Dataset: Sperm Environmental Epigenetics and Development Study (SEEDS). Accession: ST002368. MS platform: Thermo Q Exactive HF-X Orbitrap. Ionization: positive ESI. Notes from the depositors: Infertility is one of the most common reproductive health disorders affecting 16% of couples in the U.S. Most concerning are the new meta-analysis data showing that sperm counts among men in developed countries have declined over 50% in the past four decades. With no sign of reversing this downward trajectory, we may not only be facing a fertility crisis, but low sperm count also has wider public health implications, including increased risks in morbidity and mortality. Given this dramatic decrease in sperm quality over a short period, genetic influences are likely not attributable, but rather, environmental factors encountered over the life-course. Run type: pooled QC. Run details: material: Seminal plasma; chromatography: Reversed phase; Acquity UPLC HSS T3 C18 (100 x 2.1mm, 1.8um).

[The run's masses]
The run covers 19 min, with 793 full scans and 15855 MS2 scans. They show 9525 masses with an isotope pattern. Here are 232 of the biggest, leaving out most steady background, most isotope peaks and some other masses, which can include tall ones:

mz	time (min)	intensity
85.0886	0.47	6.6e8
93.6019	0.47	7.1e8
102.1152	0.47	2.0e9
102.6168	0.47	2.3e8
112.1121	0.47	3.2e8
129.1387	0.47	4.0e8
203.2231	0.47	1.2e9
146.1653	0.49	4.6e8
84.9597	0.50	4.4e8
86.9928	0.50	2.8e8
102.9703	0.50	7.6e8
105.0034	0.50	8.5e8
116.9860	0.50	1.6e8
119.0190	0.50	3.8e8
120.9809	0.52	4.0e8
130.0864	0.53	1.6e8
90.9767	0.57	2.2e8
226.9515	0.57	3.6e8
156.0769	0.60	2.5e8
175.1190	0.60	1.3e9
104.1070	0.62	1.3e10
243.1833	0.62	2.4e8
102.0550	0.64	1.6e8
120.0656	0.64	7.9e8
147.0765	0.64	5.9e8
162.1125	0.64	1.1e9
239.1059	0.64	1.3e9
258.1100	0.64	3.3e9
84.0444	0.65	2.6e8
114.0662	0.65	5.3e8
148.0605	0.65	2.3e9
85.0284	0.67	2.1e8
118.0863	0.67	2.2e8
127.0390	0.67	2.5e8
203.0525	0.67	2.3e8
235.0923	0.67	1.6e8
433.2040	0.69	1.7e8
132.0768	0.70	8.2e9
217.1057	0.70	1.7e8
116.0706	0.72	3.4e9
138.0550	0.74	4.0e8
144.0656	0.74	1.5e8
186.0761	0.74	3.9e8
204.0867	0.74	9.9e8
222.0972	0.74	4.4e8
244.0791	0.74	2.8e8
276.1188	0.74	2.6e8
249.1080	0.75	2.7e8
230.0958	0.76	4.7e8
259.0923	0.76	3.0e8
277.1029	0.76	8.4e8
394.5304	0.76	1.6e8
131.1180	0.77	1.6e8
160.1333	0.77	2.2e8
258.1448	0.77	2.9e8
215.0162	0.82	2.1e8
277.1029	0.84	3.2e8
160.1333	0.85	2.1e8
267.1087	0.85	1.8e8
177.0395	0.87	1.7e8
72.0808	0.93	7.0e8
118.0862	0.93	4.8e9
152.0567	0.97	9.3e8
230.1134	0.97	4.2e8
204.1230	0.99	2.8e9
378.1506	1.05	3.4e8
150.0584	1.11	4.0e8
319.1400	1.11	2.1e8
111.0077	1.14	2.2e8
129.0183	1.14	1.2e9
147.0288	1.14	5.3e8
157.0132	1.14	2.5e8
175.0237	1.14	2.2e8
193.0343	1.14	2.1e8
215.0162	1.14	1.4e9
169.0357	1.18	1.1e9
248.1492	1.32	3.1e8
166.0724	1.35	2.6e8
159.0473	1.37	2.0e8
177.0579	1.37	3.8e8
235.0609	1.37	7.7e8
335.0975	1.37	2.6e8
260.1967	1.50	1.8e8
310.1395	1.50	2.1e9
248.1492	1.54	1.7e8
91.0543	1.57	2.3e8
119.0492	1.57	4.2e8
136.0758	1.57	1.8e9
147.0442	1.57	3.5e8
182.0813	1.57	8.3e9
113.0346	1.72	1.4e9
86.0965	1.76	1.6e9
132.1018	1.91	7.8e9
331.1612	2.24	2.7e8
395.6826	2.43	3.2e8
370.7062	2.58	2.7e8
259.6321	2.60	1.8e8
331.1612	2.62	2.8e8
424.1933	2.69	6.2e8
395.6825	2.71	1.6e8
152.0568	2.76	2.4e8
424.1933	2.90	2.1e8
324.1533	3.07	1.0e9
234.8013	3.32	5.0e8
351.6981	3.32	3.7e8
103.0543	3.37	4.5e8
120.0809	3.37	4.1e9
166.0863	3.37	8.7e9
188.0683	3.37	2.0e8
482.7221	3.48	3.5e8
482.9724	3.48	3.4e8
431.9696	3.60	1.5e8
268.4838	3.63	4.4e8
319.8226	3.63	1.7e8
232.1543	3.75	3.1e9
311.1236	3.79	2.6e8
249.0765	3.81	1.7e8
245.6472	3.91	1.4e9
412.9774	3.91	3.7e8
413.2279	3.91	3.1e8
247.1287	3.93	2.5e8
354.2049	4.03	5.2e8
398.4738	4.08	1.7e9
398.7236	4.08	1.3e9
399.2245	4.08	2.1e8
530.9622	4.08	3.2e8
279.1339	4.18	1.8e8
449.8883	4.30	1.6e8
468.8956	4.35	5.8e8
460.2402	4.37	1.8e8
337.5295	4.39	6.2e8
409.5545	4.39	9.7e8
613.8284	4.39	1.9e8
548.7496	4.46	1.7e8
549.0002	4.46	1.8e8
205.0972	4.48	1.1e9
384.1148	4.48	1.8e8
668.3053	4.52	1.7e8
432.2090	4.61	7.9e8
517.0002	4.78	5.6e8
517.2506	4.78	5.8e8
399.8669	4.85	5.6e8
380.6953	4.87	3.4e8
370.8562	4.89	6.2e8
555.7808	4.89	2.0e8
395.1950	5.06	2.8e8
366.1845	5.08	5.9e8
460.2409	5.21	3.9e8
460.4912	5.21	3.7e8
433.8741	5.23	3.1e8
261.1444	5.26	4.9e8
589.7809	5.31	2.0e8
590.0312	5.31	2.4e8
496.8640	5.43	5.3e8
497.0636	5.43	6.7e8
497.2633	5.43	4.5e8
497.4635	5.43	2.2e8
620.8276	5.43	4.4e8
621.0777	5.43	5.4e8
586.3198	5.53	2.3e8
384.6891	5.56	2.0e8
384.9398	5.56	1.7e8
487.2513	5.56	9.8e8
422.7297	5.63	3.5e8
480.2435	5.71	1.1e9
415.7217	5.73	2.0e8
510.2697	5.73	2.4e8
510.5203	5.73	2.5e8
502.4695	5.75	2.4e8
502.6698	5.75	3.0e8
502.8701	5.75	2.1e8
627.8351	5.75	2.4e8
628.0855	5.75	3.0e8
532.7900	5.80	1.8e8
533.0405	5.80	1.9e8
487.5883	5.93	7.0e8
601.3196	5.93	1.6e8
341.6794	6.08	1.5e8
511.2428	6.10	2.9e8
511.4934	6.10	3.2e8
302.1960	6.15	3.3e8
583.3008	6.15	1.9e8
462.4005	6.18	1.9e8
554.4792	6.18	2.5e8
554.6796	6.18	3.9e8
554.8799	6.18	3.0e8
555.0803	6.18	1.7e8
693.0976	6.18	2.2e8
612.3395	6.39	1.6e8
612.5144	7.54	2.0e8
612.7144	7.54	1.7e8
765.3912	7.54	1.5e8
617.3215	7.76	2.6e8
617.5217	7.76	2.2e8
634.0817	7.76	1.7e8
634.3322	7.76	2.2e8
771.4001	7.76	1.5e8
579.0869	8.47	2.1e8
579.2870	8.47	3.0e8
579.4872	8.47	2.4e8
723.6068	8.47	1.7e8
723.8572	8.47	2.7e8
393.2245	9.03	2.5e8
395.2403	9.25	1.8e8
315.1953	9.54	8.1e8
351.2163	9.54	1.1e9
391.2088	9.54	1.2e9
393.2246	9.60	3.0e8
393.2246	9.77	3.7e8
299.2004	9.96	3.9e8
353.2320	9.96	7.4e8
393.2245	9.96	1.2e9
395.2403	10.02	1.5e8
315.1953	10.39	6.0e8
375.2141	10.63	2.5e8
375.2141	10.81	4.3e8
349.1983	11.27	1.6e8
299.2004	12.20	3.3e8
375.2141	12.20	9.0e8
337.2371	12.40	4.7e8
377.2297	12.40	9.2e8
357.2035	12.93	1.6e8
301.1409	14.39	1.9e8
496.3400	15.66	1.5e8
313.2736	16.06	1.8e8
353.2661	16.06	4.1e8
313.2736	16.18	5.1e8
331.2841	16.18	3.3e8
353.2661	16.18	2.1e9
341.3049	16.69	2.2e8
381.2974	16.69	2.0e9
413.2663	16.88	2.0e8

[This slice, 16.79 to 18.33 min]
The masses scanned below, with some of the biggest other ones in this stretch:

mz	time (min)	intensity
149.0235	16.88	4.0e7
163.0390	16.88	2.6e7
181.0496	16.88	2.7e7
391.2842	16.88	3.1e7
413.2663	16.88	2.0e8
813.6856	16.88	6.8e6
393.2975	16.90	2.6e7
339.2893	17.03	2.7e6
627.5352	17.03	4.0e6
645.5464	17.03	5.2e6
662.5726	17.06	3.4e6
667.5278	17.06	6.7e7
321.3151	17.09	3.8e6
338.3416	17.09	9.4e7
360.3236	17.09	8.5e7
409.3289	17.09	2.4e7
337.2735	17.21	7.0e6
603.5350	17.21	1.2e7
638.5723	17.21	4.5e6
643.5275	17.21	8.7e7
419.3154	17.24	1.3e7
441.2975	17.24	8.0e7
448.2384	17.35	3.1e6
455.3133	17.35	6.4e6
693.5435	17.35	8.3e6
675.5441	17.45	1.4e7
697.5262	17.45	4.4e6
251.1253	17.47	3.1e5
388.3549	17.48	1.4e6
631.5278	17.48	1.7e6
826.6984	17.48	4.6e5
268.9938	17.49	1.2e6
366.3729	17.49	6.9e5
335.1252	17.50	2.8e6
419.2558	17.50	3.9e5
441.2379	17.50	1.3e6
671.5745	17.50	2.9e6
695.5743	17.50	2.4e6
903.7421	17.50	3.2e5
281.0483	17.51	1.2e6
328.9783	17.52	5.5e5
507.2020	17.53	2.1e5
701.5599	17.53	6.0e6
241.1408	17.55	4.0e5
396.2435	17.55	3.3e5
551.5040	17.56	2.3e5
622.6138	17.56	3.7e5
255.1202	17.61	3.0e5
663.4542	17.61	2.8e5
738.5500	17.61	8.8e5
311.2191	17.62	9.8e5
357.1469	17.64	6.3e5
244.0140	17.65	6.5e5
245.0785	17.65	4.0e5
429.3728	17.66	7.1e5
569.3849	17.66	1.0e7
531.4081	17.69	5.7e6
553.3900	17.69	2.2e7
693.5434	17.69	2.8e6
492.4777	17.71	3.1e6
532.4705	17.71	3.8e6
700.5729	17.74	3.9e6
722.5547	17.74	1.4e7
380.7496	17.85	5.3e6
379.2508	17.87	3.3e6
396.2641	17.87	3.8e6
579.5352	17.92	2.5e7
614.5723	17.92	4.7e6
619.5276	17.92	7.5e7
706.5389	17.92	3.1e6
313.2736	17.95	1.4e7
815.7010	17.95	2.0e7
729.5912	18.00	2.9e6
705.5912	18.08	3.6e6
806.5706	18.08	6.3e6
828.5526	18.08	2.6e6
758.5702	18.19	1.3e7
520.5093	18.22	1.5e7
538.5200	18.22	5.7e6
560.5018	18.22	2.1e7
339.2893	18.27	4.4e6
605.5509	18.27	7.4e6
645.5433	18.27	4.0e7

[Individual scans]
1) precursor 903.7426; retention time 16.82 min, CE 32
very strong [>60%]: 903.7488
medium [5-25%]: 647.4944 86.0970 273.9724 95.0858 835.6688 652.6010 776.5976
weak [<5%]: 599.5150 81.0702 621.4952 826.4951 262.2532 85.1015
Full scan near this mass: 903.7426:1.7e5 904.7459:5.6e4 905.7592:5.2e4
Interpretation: Small ions: 95.0858 C7H11+, 86.0970 C5H12N+, 85.1015 C6H13+, 81.0702 C6H9+.

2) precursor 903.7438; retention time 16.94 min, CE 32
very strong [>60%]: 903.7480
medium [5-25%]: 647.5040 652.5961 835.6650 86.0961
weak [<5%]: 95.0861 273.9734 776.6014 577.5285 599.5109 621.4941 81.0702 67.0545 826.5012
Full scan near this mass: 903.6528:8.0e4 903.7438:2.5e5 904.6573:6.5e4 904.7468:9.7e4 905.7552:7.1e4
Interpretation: Small ions: 95.0861 C7H11+, 86.0961 C5H12N+, 81.0702 C6H9+, 67.0545 C5H7+. Commonly read as 86.0961 (leucine or isoleucine immonium), though other structures fit.

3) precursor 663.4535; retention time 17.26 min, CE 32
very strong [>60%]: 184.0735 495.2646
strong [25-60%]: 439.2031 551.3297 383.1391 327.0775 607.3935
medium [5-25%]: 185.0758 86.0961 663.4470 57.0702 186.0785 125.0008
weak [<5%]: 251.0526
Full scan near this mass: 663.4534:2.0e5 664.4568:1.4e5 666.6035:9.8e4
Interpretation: Small ions: 86.0961 C5H12N+, 57.0702 C4H9+.

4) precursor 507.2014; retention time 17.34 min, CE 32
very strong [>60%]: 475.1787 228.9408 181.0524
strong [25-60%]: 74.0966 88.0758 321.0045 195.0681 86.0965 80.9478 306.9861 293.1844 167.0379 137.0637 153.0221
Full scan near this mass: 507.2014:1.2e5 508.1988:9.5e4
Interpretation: Small ions: 88.0758 C4H10NO+, 86.0965 C5H12N+, 74.0966 C4H12N+. Commonly read as 86.0965 (leucine or isoleucine immonium), though other structures fit.

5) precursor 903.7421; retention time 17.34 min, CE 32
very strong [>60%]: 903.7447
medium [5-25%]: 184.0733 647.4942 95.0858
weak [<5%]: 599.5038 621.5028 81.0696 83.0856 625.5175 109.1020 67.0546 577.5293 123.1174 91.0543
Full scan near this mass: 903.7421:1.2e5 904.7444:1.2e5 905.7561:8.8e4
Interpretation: Small ions: 123.1174 C9H15+, 95.0858 C7H11+, 91.0543 C7H7+, 83.0856 C6H11+, 81.0696 C6H9+, 67.0546 C5H7+. Commonly read as 91.0543 (benzyl or tropylium), though other structures fit.

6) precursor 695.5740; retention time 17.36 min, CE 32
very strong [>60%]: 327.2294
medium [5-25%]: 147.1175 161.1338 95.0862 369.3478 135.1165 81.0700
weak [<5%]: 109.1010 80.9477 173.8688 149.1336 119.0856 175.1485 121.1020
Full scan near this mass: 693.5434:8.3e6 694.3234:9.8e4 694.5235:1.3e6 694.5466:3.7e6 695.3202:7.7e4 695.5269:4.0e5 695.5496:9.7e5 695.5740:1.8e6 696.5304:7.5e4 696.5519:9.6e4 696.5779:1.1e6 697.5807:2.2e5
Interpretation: Probably CE 20:4, C47H76O2, as [M+Na]+. Estimated probability 0.78.
Peak assignments:
327.2294 C20H32NaO2+
147.1175 C11H15+
135.1165 C10H15+
109.1010 C8H13+
95.0862 C7H11+
81.0700 C6H9+

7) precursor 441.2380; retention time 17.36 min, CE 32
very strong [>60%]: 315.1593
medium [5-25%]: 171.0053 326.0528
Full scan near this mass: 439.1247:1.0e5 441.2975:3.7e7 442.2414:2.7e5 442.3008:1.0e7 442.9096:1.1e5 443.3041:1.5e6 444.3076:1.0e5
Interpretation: Ion formula probably C25H33N2O5+. Estimated probability 0.54. The spectrum may be mixed.
Peak assignments:
315.1593 C19H23O4+
Structure candidates for C25H32N2O5 [M+H]+, most likely first:
Ifetroban, CCCCCNC(=O)c1coc(C2C3CCC(O3)C2Cc2ccccc2CCC(=O)O)n1 41%
something else 59%

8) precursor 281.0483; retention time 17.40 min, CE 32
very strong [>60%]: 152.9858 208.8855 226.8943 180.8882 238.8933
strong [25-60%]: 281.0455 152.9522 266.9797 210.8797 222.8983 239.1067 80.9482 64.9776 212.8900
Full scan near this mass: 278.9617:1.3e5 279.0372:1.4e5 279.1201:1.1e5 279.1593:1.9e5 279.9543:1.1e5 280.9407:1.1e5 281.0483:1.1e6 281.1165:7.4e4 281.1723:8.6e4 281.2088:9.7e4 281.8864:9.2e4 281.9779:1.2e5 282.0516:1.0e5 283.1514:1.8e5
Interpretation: Reads as inorganic or metal-containing ion. Estimated probability 0.80.

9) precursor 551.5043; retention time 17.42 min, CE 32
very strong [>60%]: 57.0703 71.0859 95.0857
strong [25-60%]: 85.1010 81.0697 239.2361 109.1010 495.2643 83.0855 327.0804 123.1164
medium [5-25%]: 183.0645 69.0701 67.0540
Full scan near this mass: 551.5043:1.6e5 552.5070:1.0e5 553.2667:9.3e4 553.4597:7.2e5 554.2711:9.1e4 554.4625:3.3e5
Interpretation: Ranked ion formulas (unconfirmed): C35H67O4+, score 0.63. Under C35H67O4+: fragment formulas: 123.1164 C9H15+, 109.1010 C8H13+, 95.0857 C7H11+, 85.1010 C6H13+, 83.0855 C6H11+, 81.0697 C6H9+, 71.0859 C5H11+, 69.0701 C5H9+, 67.0540 C5H7+, 57.0703 C4H9+. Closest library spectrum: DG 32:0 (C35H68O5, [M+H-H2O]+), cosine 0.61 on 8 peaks; too weak to name it.

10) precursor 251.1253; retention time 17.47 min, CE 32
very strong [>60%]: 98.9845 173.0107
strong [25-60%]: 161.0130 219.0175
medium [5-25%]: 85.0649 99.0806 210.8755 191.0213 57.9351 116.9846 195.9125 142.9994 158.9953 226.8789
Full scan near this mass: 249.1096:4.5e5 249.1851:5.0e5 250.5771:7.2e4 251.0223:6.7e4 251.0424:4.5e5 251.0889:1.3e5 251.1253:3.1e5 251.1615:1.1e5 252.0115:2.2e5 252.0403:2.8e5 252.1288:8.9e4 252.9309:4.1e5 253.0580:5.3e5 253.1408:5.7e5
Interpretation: Small ions: 99.0806 C6H11O+, 85.0649 C5H9O+. The spectrum may be mixed.

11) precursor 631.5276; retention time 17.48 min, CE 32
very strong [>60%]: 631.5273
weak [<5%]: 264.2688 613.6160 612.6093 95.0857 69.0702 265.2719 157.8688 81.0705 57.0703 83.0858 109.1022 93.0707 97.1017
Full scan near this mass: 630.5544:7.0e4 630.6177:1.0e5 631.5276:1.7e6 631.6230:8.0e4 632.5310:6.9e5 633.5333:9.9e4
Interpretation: Small ions: 97.1017 C7H13+, 95.0857 C7H11+, 83.0858 C6H11+, 81.0705 C6H9+, 69.0702 C5H9+, 57.0703 C4H9+.

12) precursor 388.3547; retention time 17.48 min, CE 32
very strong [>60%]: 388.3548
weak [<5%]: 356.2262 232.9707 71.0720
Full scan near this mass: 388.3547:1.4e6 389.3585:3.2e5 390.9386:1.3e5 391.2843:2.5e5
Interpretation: Ion formula C24H47NNaO+; adduct and structure open. Another ion of the same compound would help confirm this.

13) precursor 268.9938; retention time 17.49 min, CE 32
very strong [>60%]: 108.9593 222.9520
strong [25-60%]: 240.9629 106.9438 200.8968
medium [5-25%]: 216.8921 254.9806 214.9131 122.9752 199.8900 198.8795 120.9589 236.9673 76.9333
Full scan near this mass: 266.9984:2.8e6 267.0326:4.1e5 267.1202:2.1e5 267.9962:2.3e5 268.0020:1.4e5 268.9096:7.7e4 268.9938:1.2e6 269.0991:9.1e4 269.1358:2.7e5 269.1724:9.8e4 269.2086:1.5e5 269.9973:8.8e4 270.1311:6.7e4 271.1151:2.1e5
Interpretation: Reads as inorganic or metal-containing ion. Estimated probability 0.80.

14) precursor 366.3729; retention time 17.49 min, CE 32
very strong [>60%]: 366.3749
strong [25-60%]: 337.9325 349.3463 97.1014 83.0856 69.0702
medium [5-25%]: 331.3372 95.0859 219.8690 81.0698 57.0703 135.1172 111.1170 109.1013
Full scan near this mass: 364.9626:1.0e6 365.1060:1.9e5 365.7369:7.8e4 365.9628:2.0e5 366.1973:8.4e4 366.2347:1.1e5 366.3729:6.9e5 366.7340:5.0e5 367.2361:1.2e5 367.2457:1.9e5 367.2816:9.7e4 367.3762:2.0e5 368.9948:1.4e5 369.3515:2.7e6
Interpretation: Ion formula C24H48NO+; adduct and structure open. Estimated probability 0.98. The spectrum may be mixed.
Peak assignments:
366.3749 C24H48NO+ precursor
349.3463 C24H45O+ loss of NH3
331.3372 C24H43+ loss of H2O + NH3
135.1172 C10H15+
111.1170 C8H15+
109.1013 C8H13+
97.1014 C7H13+
95.0859 C7H11+
83.0856 C6H11+
81.0698 C6H9+
69.0702 C5H9+
57.0703 C4H9+

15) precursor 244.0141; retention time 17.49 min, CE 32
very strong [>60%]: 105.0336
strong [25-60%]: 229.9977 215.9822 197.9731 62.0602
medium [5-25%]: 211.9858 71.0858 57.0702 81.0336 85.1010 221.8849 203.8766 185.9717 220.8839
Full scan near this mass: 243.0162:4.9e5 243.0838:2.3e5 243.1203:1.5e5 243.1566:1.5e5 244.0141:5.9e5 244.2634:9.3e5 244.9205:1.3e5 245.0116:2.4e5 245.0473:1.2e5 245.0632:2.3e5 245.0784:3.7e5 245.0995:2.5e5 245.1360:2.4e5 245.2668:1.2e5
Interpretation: Neutral losses: C2H4 to 215.9822, C2H6O to 197.9731. Small ions: 62.0602 C2H8NO+. The spectrum may be mixed.

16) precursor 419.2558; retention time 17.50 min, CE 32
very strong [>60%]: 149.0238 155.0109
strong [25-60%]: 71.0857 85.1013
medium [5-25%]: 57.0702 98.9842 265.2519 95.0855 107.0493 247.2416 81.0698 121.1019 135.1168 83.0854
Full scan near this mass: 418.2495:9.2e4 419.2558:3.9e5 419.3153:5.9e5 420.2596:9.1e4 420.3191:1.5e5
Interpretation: Ranked ion formulas (unconfirmed): C21H40O6P+, score 0.84. Top candidate: [M+H]+ of C21H39O6P. Under C21H40O6P+: assigned product ions: 265.2519 C18H33O+, 247.2416 C18H31+, 155.0109 C3H8O5P+, 149.0238 C8H5O3+, 135.1168 C10H15+, 121.1019 C9H13+, 107.0493 C7H7O+, 98.9842 H4O4P+, 95.0855 C7H11+, 85.1013 C6H13+, 83.0854 C6H11+, 81.0698 C6H9+, 71.0857 C5H11+, 57.0702 C4H9+. The spectrum may be mixed.

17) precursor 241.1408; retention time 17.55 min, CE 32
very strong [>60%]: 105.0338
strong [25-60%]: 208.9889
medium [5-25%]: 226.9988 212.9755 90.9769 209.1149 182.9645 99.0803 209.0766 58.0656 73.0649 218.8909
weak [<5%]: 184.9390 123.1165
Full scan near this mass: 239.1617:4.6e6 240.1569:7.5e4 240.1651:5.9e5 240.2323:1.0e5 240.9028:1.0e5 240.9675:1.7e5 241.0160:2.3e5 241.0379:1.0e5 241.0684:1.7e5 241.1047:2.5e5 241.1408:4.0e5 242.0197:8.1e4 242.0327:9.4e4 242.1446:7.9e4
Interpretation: Small ions: 99.0803 C6H11O+, 73.0649 C4H9O+, 58.0656 C3H8N+. The spectrum may be mixed.

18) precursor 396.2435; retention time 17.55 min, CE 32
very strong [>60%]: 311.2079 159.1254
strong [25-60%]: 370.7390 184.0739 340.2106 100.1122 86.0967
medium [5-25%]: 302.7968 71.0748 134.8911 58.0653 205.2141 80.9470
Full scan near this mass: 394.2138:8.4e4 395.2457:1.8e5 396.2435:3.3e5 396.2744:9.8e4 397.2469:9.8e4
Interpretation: Small ions: 100.1122 C6H14N+, 86.0967 C5H12N+, 58.0653 C3H8N+.

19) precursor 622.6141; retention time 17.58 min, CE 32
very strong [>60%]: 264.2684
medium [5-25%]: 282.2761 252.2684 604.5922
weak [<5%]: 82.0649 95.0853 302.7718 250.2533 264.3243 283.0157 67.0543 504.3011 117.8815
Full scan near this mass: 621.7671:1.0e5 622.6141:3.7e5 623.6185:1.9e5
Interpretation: A weak lead: Cer 40:1;O2, C40H79NO3, [M+H]+. Estimated probability 0.53.
Peak assignments:
264.2684 C18H34N+
252.2684 C17H34N+

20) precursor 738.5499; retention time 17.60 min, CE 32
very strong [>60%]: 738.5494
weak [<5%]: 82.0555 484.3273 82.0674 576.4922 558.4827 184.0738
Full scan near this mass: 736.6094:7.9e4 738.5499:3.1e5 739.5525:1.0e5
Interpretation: Ion formula probably C40H77NNaO9+. This scan alone may not settle the call.

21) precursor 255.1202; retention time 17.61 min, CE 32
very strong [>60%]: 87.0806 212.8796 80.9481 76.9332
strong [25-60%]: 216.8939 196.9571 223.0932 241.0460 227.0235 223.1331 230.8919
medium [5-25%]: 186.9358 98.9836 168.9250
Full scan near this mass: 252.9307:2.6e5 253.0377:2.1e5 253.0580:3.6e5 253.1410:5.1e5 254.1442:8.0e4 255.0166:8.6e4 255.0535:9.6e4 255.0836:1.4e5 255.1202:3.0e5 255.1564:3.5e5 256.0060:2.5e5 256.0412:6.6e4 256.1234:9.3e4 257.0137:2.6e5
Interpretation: Neutral losses: CH4O to 223.0932. Small ions: 87.0806 C5H11O+. The spectrum may be mixed.

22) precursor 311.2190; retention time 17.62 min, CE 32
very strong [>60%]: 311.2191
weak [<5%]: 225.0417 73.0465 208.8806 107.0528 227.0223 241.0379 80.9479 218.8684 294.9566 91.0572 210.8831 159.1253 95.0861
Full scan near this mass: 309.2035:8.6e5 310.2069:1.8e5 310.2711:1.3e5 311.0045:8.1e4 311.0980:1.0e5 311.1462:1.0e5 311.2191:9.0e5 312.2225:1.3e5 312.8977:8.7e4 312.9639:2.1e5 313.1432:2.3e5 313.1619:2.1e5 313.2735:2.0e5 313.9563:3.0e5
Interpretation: Likely magnesium adduct ion: MgC18H32ONa+. Estimated probability 0.97.

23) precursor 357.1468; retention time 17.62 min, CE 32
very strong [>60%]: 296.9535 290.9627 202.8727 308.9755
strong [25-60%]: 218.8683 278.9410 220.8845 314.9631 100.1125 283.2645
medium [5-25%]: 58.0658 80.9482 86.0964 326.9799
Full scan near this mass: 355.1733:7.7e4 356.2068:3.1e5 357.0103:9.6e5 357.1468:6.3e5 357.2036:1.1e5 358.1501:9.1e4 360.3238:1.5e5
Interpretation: Small ions: 100.1125 C6H14N+, 86.0964 C5H12N+, 58.0658 C3H8N+. Commonly read as 86.0964 (leucine or isoleucine immonium), though other structures fit. The spectrum may be mixed.

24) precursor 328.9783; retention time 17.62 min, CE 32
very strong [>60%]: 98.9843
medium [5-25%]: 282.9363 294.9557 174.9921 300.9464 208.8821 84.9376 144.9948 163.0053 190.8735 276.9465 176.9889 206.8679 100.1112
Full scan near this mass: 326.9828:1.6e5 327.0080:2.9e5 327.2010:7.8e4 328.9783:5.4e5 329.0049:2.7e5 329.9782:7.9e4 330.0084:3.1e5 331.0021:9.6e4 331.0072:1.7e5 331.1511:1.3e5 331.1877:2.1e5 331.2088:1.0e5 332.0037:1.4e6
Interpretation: Reads as inorganic or metal-containing ion. Estimated probability 0.80.

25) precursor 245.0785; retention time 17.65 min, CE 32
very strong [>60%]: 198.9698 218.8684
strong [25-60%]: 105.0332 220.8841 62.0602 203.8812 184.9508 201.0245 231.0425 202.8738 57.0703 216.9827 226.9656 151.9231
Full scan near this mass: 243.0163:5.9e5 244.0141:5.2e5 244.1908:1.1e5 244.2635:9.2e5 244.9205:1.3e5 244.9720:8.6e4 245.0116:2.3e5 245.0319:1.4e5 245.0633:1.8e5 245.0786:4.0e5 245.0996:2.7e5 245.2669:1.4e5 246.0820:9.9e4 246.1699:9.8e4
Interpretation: Small ions: 62.0602 C2H8NO+, 57.0703 C4H9+. The spectrum may be mixed.

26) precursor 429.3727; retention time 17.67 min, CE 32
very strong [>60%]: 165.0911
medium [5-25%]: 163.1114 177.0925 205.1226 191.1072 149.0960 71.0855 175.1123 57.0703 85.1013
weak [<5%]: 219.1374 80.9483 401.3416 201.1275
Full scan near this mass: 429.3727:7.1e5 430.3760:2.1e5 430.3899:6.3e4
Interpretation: Ranked ion formulas (unconfirmed): C29H49O2+, score 0.90. Under C29H49O2+: assigned product ions: 401.3416 C27H45O2+, 219.1374 C14H19O2+, 205.1226 C13H17O2+, 191.1072 C12H15O2+, 175.1123 C12H15O+, 165.0911 C10H13O2+, 163.1114 C11H15O+, 149.0960 C10H13O+, 85.1013 C6H13+, 71.0855 C5H11+, 57.0703 C4H9+.

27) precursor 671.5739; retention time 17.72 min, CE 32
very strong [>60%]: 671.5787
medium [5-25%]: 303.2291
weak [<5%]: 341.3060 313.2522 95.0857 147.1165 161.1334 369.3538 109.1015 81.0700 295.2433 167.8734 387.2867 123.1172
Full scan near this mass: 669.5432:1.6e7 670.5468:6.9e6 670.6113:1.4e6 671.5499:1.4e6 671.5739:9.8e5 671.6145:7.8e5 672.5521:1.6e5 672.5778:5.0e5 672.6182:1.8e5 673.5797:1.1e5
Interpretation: Small ions: 147.1165 C11H15+, 123.1172 C9H15+, 109.1015 C8H13+, 95.0857 C7H11+, 81.0700 C6H9+. The spectrum may be mixed.

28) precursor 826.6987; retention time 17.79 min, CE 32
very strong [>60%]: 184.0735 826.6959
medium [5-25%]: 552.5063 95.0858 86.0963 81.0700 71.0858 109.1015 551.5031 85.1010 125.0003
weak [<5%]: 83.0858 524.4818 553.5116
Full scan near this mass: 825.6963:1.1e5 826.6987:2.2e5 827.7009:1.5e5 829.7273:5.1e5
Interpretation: Small ions: 109.1015 C8H13+, 95.0858 C7H11+, 86.0963 C5H12N+, 85.1010 C6H13+, 81.0700 C6H9+, 71.0858 C5H11+.

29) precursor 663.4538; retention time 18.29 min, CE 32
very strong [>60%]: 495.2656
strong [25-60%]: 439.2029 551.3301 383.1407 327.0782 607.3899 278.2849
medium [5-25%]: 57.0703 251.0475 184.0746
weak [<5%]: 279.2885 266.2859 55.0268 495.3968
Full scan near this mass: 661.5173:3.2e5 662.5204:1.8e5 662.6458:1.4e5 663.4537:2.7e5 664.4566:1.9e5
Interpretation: [M+H]+ of C42H63O4P; probably Tris(2,4-di-tert-butylphenyl)phosphate, CC(C)(C)c1ccc(OP(=O)(Oc2ccc(C(C)(C)C)cc2C(C)(C)C)Oc2ccc(C(C)(C)C)cc2C(C)(C)C)c(C(C)(C)C)c1 or a near isomer. Estimated probability 0.79. Class: Organic phosphoric acids and derivatives.
Peak assignments:
607.3899 C38H56O4P+ loss of C4H8
551.3301 C34H48O4P+
495.2656 C30H40O4P+
439.2029 C26H32O4P+
383.1407 C22H24O4P+
327.0782 C18H16O4P+
251.0475 C12H12O4P+
57.0703 C4H9+
Structure candidates for C42H63O4P [M+H]+, most likely first:
Tris(2,4-di-tert-butylphenyl)phosphate, CC(C)(C)c1ccc(OP(=O)(Oc2ccc(C(C)(C)C)cc2C(C)(C)C)Oc2ccc(C(C)(C)C)cc2C(C)(C)C)c(C(C)(C)C)c1 31%
tris(3,5-ditert-butylphenyl) phosphate, CC(C)(C)c1cc(OP(=O)(Oc2cc(C(C)(C)C)cc(C(C)(C)C)c2)Oc2cc(C(C)(C)C)cc(C(C)(C)C)c2)cc(C(C)(C)C)c1 5%
tris[2-(2,4,4-trimethylpentan-2-yl)phenyl] phosphate, CC(C)(C)CC(C)(C)c1ccccc1OP(=O)(Oc1ccccc1C(C)(C)CC(C)(C)C)Oc1ccccc1C(C)(C)CC(C)(C)C 5%
something else 59%

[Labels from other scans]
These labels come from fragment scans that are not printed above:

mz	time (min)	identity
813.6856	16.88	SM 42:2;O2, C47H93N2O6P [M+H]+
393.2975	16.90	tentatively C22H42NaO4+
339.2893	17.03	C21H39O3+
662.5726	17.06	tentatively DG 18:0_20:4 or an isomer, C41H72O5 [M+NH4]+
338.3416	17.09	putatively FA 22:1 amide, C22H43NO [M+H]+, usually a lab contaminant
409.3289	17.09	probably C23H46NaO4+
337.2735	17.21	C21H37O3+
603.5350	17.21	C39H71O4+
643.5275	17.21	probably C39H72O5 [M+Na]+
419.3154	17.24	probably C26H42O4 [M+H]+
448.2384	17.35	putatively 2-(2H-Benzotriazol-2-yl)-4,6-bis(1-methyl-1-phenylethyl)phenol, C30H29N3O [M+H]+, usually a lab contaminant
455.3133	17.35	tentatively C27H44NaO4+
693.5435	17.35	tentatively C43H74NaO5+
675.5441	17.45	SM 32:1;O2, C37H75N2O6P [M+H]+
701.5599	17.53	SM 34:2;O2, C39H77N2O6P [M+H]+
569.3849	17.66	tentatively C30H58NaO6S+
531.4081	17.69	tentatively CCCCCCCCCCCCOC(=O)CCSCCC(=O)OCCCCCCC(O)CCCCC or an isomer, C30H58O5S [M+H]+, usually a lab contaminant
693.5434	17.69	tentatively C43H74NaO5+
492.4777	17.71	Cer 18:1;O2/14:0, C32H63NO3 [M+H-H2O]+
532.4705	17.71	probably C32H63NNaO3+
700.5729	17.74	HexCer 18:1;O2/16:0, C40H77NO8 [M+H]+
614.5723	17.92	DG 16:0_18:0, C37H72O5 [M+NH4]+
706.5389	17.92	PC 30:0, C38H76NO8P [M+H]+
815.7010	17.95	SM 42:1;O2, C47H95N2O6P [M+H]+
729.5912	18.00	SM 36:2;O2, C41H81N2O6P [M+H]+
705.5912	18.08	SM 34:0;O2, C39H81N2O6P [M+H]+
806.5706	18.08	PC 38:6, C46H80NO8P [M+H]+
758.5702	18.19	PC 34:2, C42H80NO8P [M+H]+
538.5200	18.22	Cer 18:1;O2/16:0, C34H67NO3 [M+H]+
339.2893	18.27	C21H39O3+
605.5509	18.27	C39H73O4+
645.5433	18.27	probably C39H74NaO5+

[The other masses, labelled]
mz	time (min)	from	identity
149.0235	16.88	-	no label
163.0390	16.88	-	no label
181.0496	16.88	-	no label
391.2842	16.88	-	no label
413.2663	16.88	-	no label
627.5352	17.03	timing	probably [M+H-H2O]+ of the molecule that gives 662.5726 (tentatively DG 18:0_20:4 or an isomer)
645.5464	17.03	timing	probably [M+H]+ of the molecule that gives 662.5726 (tentatively DG 18:0_20:4 or an isomer)
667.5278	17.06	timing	probably [M+Na]+ of the molecule that gives 662.5726 (tentatively DG 18:0_20:4 or an isomer)
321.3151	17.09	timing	probably [M+H-NH3]+ of the molecule that gives 338.3416 (putatively FA 22:1 amide), usually a lab contaminant
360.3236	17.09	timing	probably [M+Na]+ of the molecule that gives 338.3416 (putatively FA 22:1 amide), usually a lab contaminant
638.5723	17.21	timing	probably [M+NH4]+ of the molecule that gives 643.5275 (C39H72O5)
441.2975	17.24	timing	probably [M+Na]+ of the molecule that gives 419.3154 (C26H42O4)
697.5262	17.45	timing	probably [M+Na]+ of the molecule that gives 675.5441 (SM 32:1;O2)
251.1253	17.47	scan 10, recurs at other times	no label (perhaps background, or a peak's tail)
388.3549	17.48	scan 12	probably C24H47NNaO+
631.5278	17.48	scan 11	no label
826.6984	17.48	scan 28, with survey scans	probably an isotope peak of 825.6955
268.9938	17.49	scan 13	probably an inorganic or metal-containing ion
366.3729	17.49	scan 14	C24H48NO+ (the spectrum may be mixed)
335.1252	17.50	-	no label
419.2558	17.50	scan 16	no label
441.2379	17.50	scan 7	tentatively C25H33N2O5+ (the spectrum may be mixed)
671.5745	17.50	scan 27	no label
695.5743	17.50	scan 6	likely CE 20:4, C47H76O2 [M+Na]+
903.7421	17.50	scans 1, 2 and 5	no label
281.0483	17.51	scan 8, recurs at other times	probably an inorganic or metal-containing ion (perhaps background, or a peak's tail)
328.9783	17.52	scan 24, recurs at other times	probably an inorganic or metal-containing ion (perhaps background, or a peak's tail)
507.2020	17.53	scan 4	no label
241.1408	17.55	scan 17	no label
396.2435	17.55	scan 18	no label
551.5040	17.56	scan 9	no label
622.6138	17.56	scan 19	tentatively Cer 40:1;O2, C40H79NO3 [M+H]+
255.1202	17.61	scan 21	no label
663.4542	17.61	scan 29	likely Tris(2,4-di-tert-butylphenyl)phosphate or an isomer, C42H63O4P [M+H]+, usually a lab contaminant
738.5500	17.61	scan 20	tentatively C40H77NNaO9+
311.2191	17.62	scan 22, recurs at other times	probably a magnesium adduct ion (perhaps background, or a peak's tail)
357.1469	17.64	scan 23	no label
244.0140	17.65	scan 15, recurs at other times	no label (perhaps background, or a peak's tail)
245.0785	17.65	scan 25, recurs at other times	no label (perhaps background, or a peak's tail)
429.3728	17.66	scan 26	no label
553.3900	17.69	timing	probably [M+Na]+ of the molecule that gives 531.4081 (tentatively CCCCCCCCCCCCOC(=O)CCSCCC(=O)OCCCCCCC(O)CCCCC or an isomer), usually a lab contaminant
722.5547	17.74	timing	probably [M+Na]+ of the molecule that gives 700.5729 (HexCer 18:1;O2/16:0)
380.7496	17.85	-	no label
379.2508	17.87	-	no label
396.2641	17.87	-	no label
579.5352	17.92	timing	probably [M+H-H2O]+ of the molecule that gives 614.5723 (DG 16:0_18:0)
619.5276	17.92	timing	probably [M+Na]+ of the molecule that gives 614.5723 (DG 16:0_18:0)
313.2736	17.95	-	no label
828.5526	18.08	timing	probably [M+Na]+ of the molecule that gives 806.5706 (PC 38:6)
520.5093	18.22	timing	probably [M+H-H2O]+ of the molecule that gives 538.5200 (Cer 18:1;O2/16:0)
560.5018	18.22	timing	probably [M+Na]+ of the molecule that gives 538.5200 (Cer 18:1;O2/16:0)

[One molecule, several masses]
- At 17.06 min, 4 masses probably come from one molecule, tentatively DG 18:0_20:4 or an isomer (C41H72O5): 662.5726 [M+NH4]+, 645.5464 [M+H]+, 667.5278 [M+Na]+ and 627.5352 [M+H-H2O]+.
- At 17.09 min, 3 masses probably come from one molecule, putatively FA 22:1 amide (C22H43NO), usually a lab contaminant: 338.3416 [M+H]+, 360.3236 [M+Na]+ and 321.3151 [M+H-NH3]+.
- At 17.21 min, 2 masses probably come from one molecule, C39H72O5: 643.5275 [M+Na]+ and 638.5723 [M+NH4]+.
- At 17.24 min, 2 masses probably come from one molecule, C26H42O4: 419.3154 [M+H]+ and 441.2975 [M+Na]+.
- At 17.45 min, 2 masses probably come from one molecule, SM 32:1;O2 (C37H75N2O6P): 675.5441 [M+H]+ and 697.5262 [M+Na]+.
- At 17.69 min, 2 masses probably come from one molecule, tentatively CCCCCCCCCCCCOC(=O)CCSCCC(=O)OCCCCCCC(O)CCCCC or an isomer (C30H58O5S), usually a lab contaminant: 531.4081 [M+H]+ and 553.3900 [M+Na]+.
- At 17.74 min, 2 masses probably come from one molecule, HexCer 18:1;O2/16:0 (C40H77NO8): 700.5729 [M+H]+ and 722.5547 [M+Na]+.
- At 17.92 min, 3 masses probably come from one molecule, DG 16:0_18:0 (C37H72O5): 614.5723 [M+NH4]+, 619.5276 [M+Na]+ and 579.5352 [M+H-H2O]+.
- At 18.08 min, 2 masses probably come from one molecule, PC 38:6 (C46H80NO8P): 806.5706 [M+H]+ and 828.5526 [M+Na]+.
- At 18.22 min, 3 masses probably come from one molecule, Cer 18:1;O2/16:0 (C34H67NO3): 538.5200 [M+H]+, 560.5018 [M+Na]+ and 520.5093 [M+H-H2O]+.